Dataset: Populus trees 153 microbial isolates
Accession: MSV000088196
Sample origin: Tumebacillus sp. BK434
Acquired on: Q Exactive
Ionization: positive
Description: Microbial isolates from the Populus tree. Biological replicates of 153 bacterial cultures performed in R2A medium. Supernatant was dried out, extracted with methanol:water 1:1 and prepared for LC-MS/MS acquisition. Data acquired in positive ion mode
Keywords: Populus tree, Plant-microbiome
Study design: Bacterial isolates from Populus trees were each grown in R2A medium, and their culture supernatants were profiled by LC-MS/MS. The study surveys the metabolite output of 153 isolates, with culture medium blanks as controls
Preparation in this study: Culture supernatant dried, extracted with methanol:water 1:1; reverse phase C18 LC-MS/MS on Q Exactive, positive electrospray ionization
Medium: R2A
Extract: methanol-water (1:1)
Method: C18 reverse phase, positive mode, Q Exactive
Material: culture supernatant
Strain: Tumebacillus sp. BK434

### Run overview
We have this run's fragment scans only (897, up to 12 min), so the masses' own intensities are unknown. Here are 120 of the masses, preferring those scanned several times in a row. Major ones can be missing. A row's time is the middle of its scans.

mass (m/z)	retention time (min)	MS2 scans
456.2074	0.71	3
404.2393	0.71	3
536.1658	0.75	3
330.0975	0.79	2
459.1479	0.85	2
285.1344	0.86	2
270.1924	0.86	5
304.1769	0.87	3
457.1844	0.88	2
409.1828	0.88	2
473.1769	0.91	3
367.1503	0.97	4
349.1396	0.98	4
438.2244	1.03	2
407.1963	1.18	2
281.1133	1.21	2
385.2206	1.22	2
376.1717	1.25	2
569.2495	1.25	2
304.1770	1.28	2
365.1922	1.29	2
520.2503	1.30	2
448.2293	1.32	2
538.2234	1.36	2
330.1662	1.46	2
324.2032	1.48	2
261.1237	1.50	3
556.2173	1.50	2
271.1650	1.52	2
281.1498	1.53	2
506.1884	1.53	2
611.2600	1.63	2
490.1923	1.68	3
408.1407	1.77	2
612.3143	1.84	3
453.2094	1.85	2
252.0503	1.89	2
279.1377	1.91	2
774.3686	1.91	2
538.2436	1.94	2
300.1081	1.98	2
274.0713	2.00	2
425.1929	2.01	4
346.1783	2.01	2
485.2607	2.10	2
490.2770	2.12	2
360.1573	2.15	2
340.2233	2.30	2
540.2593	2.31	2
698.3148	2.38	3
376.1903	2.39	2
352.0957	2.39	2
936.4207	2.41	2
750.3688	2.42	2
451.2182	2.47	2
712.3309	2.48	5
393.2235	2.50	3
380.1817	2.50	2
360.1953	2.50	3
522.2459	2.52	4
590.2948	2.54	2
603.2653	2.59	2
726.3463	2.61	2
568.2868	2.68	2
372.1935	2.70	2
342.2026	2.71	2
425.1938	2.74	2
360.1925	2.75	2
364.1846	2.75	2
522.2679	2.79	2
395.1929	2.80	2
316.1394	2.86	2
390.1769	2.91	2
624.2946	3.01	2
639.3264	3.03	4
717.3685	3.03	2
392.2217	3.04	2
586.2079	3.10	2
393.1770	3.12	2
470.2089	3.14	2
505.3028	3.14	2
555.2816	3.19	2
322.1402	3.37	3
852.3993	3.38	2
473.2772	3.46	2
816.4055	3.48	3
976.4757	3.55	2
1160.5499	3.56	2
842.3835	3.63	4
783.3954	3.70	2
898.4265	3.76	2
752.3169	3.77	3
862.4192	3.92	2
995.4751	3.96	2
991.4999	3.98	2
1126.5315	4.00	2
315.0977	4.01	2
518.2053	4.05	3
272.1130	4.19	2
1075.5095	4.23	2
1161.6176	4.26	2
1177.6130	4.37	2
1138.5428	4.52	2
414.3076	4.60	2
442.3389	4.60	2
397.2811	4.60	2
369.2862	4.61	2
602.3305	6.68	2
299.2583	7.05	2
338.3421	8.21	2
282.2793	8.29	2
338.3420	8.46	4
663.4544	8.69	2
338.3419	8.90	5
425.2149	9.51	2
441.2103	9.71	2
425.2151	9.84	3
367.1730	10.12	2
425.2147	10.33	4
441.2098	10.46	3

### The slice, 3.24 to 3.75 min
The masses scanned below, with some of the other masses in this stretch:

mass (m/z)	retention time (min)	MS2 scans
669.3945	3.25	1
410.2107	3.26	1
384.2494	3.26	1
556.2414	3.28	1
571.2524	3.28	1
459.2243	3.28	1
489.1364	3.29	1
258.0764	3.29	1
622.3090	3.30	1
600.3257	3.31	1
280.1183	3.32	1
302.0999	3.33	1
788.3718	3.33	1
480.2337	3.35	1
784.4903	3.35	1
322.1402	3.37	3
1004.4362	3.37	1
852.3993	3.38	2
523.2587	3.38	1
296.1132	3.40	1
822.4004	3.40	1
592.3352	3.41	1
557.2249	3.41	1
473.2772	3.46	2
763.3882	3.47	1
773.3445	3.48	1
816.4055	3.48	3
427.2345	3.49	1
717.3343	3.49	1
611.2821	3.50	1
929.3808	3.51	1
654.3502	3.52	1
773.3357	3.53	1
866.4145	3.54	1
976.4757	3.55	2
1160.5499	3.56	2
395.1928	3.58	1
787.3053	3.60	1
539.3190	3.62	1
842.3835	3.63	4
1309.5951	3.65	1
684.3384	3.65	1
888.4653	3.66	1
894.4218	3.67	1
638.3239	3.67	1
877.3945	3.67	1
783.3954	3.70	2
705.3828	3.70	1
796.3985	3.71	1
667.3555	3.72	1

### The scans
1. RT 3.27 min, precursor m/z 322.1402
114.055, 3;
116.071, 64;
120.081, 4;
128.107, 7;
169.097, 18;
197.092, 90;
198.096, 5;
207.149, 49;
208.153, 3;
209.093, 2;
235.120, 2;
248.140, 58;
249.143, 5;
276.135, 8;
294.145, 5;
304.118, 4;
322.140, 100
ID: Likely formula C15H19N3O5 ([M+H]+, ion C15H20N3O5+).
Peak assignments: 116.071: C5H10NO2+; 120.081: C8H10N+; 128.107: C7H14NO+ loss of C8H6N2O4; 169.097: C8H13N2O2+ loss of C7H7NO3; 197.092: C9H13N2O3+ loss of C6H7NO2; 207.149: C12H19N2O+ loss of C3HNO4; 248.140: C13H18N3O2+ loss of C2H2O3; 276.135: C14H18N3O3+ loss of CH2O2; 294.145: C14H20N3O4+ loss of CO; 322.140: precursor

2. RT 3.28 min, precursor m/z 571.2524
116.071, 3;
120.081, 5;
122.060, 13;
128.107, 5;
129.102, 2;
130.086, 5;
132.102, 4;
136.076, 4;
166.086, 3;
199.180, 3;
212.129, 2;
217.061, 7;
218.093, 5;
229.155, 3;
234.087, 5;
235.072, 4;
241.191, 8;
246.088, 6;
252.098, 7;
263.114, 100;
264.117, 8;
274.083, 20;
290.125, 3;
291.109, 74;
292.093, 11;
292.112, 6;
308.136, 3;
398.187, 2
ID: Ion formula probably C27H35N6O8+.
Peak assignments: 120.081: C8H10N+; 122.060: C7H8NO+; 128.107: C7H14NO+; 130.086: C6H12NO2+; 132.102: C6H14NO2+; 217.061: C11H9N2O3+; 218.093: C11H12N3O2+; 234.087: C11H12N3O3+; 235.072: C11H11N2O4+; 241.191: C13H25N2O2+; 246.088: C12H12N3O3+; 252.098: C11H14N3O4+; 263.114: C12H15N4O3+; 274.083: C13H12N3O4+; 291.109: C13H15N4O4+; 292.093: C13H14N3O5+

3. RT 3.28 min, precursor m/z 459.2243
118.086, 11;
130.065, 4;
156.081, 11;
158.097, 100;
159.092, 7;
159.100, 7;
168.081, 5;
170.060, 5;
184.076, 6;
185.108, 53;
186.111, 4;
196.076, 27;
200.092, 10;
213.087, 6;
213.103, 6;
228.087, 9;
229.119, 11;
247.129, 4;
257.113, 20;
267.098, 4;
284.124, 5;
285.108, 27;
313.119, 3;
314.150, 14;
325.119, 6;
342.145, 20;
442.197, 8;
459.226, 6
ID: Likely formula C23H30N4O6 ([M+H]+, ion C23H31N4O6+).
Peak assignments: 118.086: C5H12NO2+; 130.065: C9H8N+; 156.081: C11H10N+; 158.097: C11H12N+; 159.092: C10H11N2+; 168.081: C12H10N+; 170.060: C11H8NO+; 184.076: C12H10NO+; 185.108: C12H13N2+; 196.076: C13H10NO+; 200.092: C9H14NO4+; 213.087: C9H13N2O4+; 213.103: C13H13N2O+; 228.087: C10H14NO5+; 229.119: C10H17N2O4+; 257.113: C11H17N2O5+; 284.124: C12H18N3O5+ loss of C11H13NO; 285.108: C12H17N2O6+ loss of C11H14N2; 314.150: C17H20N3O3+ loss of C6H11NO3; 325.119: C18H17N2O4+ loss of C5H14N2O2; 342.145: C18H20N3O4+ loss of C5H11NO2; 442.197: C23H28N3O6+ loss of NH3; 459.226: precursor

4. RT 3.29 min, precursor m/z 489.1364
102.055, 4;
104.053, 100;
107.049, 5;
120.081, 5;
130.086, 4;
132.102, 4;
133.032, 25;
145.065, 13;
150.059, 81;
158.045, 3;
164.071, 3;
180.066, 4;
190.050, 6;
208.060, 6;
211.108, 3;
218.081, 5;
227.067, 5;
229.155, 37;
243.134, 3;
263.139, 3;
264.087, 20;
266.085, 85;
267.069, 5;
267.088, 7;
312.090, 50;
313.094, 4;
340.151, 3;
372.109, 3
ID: Low-mass fragments fit 107.049 C7H7O+. Tentative formulas, best first: C20H29N2O8S2+ 0.15.

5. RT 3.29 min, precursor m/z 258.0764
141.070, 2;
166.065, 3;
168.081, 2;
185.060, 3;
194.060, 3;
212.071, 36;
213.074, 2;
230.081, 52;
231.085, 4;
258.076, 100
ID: Likely formula C14H11NO4 ([M+H]+, ion C14H12NO4+).
Peak assignments: 166.065: C12H8N+ loss of C2H4O4; 185.060: C12H9O2+ loss of C2H3NO2; 194.060: C13H8NO+ loss of CH2O2 + H2O; 212.071: C13H10NO2+ loss of CH2O2; 230.081: C13H12NO3+ loss of CO; 258.076: precursor

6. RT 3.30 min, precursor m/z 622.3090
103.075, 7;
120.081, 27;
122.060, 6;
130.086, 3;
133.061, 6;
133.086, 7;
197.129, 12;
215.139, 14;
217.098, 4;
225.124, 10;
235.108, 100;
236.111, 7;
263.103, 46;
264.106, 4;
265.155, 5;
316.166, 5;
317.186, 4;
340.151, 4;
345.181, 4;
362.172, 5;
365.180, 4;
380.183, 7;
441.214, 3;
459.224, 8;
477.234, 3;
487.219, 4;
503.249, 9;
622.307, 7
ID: Likely formula C29H43N5O10 ([M+H]+, ion C29H44N5O10+).
Peak assignments: 103.075: C5H11O2+; 120.081: C8H10N+; 122.060: C7H8NO+; 133.061: C4H9N2O3+; 133.086: C6H13O3+; 197.129: C10H17N2O2+; 215.139: C10H19N2O3+; 217.098: C12H13N2O2+; 225.124: C11H17N2O3+; 235.108: C12H15N2O3+; 263.103: C13H15N2O4+; 265.155: C14H21N2O3+; 316.166: C17H22N3O3+; 340.151: C15H22N3O6+; 362.172: C18H24N3O5+; 380.183: C18H26N3O6+; 503.249: C25H35N4O7+ loss of C4H9NO3; 622.307: precursor
Chance of each structure for C29H43N5O10 [M+H]+: CC(C)CC(N)C(=O)NC(CC(=O)O)C(=O)NC(Cc1ccccc1)C(=O)NC(CC(=O)O)C(=O)NC(CC(C)C)C(=O)O 7%; CCC(C)C(NC(=O)C(N)CCC(=O)O)C(=O)NC(CC(=O)O)C(=O)NC(Cc1ccccc1)C(=O)NC(C(=O)O)C(C)C (in silico) 5%; CCC(C)C(NC(=O)C(NC(=O)C(CC(=O)O)NC(=O)C(Cc1ccccc1)NC(=O)C(N)CC(=O)O)C(C)CC)C(=O)O (in silico) 3%; not listed 85%

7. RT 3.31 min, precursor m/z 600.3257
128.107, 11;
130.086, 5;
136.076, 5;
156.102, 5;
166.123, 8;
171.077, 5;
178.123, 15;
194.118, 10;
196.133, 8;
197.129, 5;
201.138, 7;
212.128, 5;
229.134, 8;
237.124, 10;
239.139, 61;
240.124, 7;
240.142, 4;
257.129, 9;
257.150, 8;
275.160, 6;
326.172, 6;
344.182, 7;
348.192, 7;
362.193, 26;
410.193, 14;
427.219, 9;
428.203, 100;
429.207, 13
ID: Low-mass fragments fit 171.077 C7H11N2O3+, 166.123 C10H16NO+, 156.102 C8H14NO2+, 128.107 C7H14NO+.

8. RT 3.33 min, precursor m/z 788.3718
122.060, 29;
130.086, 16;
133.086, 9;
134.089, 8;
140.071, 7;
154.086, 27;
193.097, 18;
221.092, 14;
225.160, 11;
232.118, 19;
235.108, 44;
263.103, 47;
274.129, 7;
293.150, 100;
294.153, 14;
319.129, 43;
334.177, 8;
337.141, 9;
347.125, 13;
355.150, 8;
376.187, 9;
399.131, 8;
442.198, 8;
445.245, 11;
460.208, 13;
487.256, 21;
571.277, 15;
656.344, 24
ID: Low-mass fragments fit 154.086 C8H12NO2+, 140.071 C7H10NO2+, 133.086 C6H13O3+, 130.086 C6H12NO2+, 122.060 C7H8NO+.

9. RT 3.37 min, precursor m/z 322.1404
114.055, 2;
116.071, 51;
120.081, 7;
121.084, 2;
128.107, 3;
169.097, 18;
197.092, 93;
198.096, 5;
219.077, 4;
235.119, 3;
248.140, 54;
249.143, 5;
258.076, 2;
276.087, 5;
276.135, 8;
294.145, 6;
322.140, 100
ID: Likely formula C15H19N3O5 ([M+H]+, ion C15H20N3O5+).
Peak assignments: 116.071: C5H10NO2+; 120.081: C8H10N+; 169.097: C8H13N2O2+ loss of C7H7NO3; 197.092: C9H13N2O3+ loss of C6H7NO2; 248.140: C13H18N3O2+ loss of C2H2O3; 276.087: C14H14NO5+ loss of CH6N2; 276.135: C14H18N3O3+ loss of CH2O2; 294.145: C14H20N3O4+ loss of CO; 322.140: precursor

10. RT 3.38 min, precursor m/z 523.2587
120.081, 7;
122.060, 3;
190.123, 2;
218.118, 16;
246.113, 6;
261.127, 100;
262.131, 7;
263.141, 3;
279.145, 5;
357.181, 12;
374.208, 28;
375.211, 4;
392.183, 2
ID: Ion formula probably C25H39N4O6S+.
Peak assignments: 120.081: C8H10N+; 218.118: C13H16NO2+; 246.113: C14H16NO3+; 279.145: C13H19N4O3+; 374.208: C20H28N3O4+ loss of C5H11NO2S

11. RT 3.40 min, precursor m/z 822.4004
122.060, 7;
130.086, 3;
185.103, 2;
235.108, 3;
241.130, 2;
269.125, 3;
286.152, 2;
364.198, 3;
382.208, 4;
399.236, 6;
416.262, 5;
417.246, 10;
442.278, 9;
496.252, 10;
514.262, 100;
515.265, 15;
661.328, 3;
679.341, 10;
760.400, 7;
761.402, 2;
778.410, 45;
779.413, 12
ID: Mass differences fit CO2 to 778.410. Low-mass fragments fit 122.060 C7H8NO+.

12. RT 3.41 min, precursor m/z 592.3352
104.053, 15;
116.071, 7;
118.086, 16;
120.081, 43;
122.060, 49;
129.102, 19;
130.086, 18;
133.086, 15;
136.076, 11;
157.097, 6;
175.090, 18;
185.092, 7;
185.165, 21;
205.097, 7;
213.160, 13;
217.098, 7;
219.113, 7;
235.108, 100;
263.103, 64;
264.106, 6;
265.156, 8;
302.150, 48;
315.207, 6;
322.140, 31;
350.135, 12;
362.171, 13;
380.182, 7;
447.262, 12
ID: Low-mass fragments fit 157.097 C7H13N2O2+, 136.076 C8H10NO+, 133.086 C6H13O3+, 130.086 C6H12NO2+, 129.102 C6H13N2O+, 122.060 C7H8NO+, 120.081 C8H10N+, 118.086 C5H12NO2+, 116.071 C5H10NO2+. Tentative formulas, best first: C29H46N5O8+ 0.10.

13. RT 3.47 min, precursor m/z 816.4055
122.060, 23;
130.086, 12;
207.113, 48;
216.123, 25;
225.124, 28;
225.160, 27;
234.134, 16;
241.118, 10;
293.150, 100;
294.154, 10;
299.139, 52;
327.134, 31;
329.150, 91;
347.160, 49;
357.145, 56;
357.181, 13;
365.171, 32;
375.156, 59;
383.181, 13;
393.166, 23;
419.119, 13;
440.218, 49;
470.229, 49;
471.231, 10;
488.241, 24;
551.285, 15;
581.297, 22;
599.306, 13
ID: Low-mass fragments fit 130.086 C6H12NO2+, 122.060 C7H8NO+.

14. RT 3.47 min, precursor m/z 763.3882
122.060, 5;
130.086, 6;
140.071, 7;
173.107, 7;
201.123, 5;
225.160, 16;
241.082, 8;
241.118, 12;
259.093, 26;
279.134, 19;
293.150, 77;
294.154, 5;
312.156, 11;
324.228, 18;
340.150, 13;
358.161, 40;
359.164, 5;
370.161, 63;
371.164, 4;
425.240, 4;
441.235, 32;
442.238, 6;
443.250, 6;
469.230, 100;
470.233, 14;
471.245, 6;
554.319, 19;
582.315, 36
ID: Low-mass fragments fit 173.107 C11H13N2+, 140.071 C7H10NO2+, 130.086 C6H12NO2+.

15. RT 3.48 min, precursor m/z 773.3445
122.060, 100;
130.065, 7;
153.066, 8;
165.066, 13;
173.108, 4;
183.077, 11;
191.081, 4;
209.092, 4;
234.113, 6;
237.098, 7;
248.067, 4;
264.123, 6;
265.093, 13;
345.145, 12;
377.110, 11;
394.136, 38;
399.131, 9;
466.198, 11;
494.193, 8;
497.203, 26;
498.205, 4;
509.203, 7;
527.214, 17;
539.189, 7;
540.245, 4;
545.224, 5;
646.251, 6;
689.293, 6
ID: Low-mass fragments fit 153.066 C7H9N2O2+, 130.065 C9H8N+, 122.060 C7H8NO+.

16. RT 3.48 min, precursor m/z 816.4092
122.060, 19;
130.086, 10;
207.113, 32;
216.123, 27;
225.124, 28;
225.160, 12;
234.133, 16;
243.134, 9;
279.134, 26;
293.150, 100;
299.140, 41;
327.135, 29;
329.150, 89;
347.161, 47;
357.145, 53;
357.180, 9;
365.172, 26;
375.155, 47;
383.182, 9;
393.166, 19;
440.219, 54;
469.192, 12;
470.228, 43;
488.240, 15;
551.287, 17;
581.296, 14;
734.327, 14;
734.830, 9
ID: Low-mass fragments fit 130.086 C6H12NO2+, 122.060 C7H8NO+.

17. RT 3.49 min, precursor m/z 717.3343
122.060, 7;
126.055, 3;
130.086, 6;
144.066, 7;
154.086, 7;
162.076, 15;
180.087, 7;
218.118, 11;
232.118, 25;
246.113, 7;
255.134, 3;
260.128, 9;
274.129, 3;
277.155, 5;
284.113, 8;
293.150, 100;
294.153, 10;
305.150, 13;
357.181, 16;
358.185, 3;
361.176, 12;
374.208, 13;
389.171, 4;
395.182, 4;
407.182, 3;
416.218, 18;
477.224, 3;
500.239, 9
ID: Low-mass fragments fit 162.076 C6H12NO4+, 154.086 C8H12NO2+, 144.066 C6H10NO3+, 130.086 C6H12NO2+, 122.060 C7H8NO+. Tentative formulas, best first: C35H49N4O12+ 0.09.

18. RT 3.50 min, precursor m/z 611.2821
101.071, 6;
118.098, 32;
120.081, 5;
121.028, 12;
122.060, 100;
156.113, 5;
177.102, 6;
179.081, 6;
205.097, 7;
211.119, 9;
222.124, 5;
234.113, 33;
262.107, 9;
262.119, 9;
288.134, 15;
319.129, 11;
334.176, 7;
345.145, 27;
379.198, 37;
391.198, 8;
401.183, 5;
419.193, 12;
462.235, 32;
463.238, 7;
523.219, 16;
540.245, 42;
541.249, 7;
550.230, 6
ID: Low-mass fragments fit 156.113 C7H14N3O+, 122.060 C7H8NO+, 120.081 C8H10N+, 118.098 C4H12N3O+, 101.071 C4H9N2O+. Tentative formulas, best first: C30H39N6O8+ 0.28.

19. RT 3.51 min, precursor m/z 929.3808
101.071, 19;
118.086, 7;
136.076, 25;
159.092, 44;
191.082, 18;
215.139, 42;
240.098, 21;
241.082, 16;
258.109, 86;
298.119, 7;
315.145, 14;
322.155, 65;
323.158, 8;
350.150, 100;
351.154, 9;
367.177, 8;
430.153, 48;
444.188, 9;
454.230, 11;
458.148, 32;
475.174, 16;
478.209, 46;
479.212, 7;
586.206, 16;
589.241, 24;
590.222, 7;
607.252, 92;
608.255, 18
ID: Low-mass fragments fit 159.092 C10H11N2+, 136.076 C8H10NO+, 118.086 C5H12NO2+, 101.071 C4H9N2O+.

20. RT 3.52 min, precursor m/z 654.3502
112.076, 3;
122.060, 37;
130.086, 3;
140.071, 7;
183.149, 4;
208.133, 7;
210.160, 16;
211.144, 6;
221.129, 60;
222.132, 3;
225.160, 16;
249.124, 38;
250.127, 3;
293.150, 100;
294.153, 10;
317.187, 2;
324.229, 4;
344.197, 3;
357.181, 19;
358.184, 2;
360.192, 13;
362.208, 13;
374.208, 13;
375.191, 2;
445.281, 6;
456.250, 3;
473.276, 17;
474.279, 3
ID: Likely formula C34H47N5O8 ([M+H]+, ion C34H48N5O8+). This scan alone may not settle the call.
Peak assignments: 122.060: C7H8NO+; 140.071: C7H10NO2+; 208.133: C12H18NO2+; 210.160: C11H20N3O+; 211.144: C11H19N2O2+; 221.129: C12H17N2O2+; 225.160: C12H21N2O2+; 249.124: C13H17N2O3+; 293.150: C15H21N2O4+; 357.181: C20H25N2O4+; 360.192: C19H26N3O4+; 362.208: C19H28N3O4+; 374.208: C20H28N3O4+; 473.276: C25H37N4O5+ loss of C9H11NO3
Chance of each structure for C34H47N5O8 [M+H]+: CC(C)CC(NC(=O)C1CCCN1C(=O)C(NC(=O)C(Cc1ccc(O)cc1)NC(=O)C(N)Cc1ccc(O)cc1)C(C)C)C(=O)O 15%; not listed 85%

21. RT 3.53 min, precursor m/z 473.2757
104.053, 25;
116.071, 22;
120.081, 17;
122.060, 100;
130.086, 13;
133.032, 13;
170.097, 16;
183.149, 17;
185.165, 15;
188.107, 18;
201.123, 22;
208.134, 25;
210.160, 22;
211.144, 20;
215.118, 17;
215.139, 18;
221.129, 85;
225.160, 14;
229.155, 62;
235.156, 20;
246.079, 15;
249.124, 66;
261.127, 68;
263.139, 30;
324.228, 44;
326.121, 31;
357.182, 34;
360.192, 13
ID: Ion formula probably C25H37N4O5+.
Peak assignments: 116.071: C5H10NO2+; 120.081: C8H10N+; 122.060: C7H8NO+; 130.086: C6H12NO2+; 170.097: C12H12N+; 183.149: C10H19N2O+; 185.165: C10H21N2O+; 188.107: C12H14NO+; 201.123: C9H17N2O3+; 208.134: C12H18NO2+; 210.160: C11H20N3O+; 211.144: C11H19N2O2+; 215.118: C13H15N2O+; 215.139: C10H19N2O3+; 221.129: C12H17N2O2+; 225.160: C12H21N2O2+; 229.155: C11H21N2O3+; 235.156: C12H19N4O+; 246.079: C16H10N2O+•; 249.124: C13H17N2O3+; 263.139: C14H19N2O3+; 324.228: C17H30N3O3+ loss of C8H7NO2; 357.182: C20H25N2O4+ loss of C5H12N2O; 360.192: C19H26N3O4+ loss of C6H11NO

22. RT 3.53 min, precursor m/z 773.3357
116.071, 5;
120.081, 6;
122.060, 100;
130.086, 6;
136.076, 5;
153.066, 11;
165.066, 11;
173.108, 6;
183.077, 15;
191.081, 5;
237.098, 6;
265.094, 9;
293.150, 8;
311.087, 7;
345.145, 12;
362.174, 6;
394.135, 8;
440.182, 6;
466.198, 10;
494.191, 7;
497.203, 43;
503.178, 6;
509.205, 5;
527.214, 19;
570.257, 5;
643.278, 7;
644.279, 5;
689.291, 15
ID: Low-mass fragments fit 173.108 C11H13N2+, 153.066 C7H9N2O2+, 130.086 C6H12NO2+, 122.060 C7H8NO+, 120.081 C8H10N+, 116.071 C5H10NO2+.

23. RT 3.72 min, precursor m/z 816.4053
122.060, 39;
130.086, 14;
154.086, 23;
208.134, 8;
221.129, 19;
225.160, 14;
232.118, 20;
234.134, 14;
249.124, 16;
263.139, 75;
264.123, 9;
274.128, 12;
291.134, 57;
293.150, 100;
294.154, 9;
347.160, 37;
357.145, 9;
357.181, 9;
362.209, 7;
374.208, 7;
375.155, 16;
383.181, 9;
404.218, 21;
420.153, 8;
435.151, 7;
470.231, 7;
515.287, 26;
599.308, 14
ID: Low-mass fragments fit 154.086 C8H12NO2+, 130.086 C6H12NO2+, 122.060 C7H8NO+.

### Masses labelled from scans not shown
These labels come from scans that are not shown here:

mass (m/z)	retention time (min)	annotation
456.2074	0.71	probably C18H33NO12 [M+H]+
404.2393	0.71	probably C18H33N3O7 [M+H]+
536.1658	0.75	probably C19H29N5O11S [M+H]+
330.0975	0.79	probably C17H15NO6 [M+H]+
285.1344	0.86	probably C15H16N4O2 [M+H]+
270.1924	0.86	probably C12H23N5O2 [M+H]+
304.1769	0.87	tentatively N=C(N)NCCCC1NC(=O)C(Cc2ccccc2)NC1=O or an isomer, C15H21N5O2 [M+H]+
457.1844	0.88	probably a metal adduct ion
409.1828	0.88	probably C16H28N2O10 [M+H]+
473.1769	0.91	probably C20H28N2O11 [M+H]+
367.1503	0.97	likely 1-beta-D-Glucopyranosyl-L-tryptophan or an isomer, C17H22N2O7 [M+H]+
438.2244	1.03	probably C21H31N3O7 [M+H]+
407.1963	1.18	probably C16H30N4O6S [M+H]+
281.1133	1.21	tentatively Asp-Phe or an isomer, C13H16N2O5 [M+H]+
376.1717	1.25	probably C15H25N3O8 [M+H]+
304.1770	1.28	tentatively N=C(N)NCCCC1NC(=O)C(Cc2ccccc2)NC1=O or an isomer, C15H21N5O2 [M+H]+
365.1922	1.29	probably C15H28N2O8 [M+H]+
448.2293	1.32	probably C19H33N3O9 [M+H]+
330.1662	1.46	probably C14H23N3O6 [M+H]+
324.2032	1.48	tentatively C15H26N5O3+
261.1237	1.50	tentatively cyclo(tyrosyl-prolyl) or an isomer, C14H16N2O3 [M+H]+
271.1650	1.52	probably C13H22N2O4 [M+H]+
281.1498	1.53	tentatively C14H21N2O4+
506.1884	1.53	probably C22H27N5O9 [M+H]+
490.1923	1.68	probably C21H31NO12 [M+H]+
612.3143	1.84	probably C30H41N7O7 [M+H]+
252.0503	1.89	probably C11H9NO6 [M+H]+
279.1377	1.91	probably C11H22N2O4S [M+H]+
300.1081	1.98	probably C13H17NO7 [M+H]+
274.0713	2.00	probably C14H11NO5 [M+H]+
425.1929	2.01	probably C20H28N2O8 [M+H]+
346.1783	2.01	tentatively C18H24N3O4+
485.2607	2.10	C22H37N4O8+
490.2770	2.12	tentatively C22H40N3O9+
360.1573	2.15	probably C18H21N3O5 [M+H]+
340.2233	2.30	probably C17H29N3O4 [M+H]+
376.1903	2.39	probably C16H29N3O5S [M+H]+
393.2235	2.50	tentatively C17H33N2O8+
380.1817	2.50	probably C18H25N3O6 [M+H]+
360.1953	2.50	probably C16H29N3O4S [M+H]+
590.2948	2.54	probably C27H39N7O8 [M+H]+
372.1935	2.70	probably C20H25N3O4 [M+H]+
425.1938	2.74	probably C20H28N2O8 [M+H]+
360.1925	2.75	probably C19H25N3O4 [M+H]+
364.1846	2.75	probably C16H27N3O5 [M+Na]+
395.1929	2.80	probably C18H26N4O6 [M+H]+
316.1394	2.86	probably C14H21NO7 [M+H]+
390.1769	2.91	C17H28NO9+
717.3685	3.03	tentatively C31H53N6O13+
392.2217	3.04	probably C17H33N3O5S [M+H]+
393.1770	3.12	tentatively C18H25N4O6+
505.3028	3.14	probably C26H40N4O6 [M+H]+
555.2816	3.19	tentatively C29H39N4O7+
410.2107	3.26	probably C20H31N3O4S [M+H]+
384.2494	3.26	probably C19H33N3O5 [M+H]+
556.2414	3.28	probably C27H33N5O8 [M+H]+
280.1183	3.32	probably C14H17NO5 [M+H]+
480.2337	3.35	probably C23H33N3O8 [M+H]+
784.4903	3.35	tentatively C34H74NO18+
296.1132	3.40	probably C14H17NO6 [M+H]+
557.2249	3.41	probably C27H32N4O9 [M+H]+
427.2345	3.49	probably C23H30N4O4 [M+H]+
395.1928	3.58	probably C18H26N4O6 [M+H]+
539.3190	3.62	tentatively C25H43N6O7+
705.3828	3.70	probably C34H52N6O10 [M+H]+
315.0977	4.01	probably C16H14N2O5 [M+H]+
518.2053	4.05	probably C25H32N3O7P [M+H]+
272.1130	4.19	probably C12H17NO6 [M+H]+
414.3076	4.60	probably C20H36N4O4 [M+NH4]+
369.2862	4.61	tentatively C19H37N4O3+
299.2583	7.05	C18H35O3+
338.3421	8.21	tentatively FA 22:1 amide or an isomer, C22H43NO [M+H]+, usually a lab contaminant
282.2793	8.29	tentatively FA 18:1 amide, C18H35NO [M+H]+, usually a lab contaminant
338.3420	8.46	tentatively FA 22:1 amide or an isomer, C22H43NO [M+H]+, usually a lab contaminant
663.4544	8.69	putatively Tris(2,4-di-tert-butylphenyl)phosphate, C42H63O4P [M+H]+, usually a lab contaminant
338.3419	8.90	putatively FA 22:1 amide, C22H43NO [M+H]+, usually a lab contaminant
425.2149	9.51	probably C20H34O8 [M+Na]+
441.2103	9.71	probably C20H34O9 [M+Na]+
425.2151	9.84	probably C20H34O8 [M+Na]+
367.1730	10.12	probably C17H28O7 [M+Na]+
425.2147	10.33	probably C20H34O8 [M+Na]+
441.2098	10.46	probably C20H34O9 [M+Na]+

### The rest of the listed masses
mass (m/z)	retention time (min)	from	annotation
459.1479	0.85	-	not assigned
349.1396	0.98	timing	probably [M+H-H2O]+ of the molecule that gives 367.1503 (likely 1-beta-D-Glucopyranosyl-L-tryptophan or an isomer)
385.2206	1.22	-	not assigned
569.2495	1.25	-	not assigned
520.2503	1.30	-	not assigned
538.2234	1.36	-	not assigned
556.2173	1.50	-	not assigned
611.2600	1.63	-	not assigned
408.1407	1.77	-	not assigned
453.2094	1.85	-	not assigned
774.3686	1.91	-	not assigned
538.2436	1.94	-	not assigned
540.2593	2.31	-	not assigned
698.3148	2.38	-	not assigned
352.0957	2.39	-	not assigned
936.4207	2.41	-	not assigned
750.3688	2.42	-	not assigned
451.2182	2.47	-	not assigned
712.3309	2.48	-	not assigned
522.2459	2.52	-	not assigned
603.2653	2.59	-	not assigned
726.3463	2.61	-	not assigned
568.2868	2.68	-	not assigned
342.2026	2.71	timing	probably [M+H]+ of the molecule that gives 364.1846 (C16H27N3O5)
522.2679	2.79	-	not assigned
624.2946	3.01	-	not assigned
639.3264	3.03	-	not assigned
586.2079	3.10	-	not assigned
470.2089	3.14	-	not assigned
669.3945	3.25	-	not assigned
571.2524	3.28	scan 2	tentatively C27H35N6O8+
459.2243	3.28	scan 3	probably C23H30N4O6 [M+H]+
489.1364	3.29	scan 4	not assigned
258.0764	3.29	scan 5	probably C14H11NO4 [M+H]+
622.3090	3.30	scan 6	probably C29H43N5O10 [M+H]+
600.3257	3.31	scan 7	not assigned
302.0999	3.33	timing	probably [M+Na]+ of the molecule that gives 280.1183 (C14H17NO5)
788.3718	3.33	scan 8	not assigned
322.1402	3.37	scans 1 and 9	probably C15H19N3O5 [M+H]+
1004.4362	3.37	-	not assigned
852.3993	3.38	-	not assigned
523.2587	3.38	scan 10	tentatively C25H39N4O6S+
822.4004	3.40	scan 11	not assigned
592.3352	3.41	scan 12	not assigned
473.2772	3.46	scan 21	tentatively C25H37N4O5+
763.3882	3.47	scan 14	not assigned
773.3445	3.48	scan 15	not assigned
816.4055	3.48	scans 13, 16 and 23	not assigned
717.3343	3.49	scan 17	not assigned
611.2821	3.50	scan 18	not assigned
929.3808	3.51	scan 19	not assigned
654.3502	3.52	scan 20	probably C34H47N5O8 [M+H]+
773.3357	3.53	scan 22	not assigned
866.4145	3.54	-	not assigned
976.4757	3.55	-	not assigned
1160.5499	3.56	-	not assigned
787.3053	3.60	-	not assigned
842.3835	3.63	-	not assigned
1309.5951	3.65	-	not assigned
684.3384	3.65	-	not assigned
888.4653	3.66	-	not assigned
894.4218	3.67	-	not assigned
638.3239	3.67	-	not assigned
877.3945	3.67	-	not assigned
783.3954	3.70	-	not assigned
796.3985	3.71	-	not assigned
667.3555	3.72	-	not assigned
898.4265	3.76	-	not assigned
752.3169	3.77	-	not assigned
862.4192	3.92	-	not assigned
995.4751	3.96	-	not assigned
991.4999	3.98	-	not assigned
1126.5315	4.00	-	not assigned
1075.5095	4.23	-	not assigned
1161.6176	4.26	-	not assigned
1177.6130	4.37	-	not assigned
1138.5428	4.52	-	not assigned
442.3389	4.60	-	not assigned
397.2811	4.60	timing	probably [M+H]+ of the molecule that gives 414.3076 (C20H36N4O4)
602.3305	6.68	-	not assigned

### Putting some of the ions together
- At 0.97 min, 2 masses probably come from one molecule, likely 1-beta-D-Glucopyranosyl-L-tryptophan or an isomer (C17H22N2O7): 367.1503 [M+H]+ and 349.1396 [M+H-H2O]+.
- At 2.75 min, 2 masses probably come from one molecule, C16H27N3O5: 364.1846 [M+Na]+ and 342.2026 [M+H]+.
- At 3.32 min, 2 masses probably come from one molecule, C14H17NO5: 280.1183 [M+H]+ and 302.0999 [M+Na]+.
- At 4.60 min, 2 masses probably come from one molecule, C20H36N4O4: 414.3076 [M+NH4]+ and 397.2811 [M+H]+.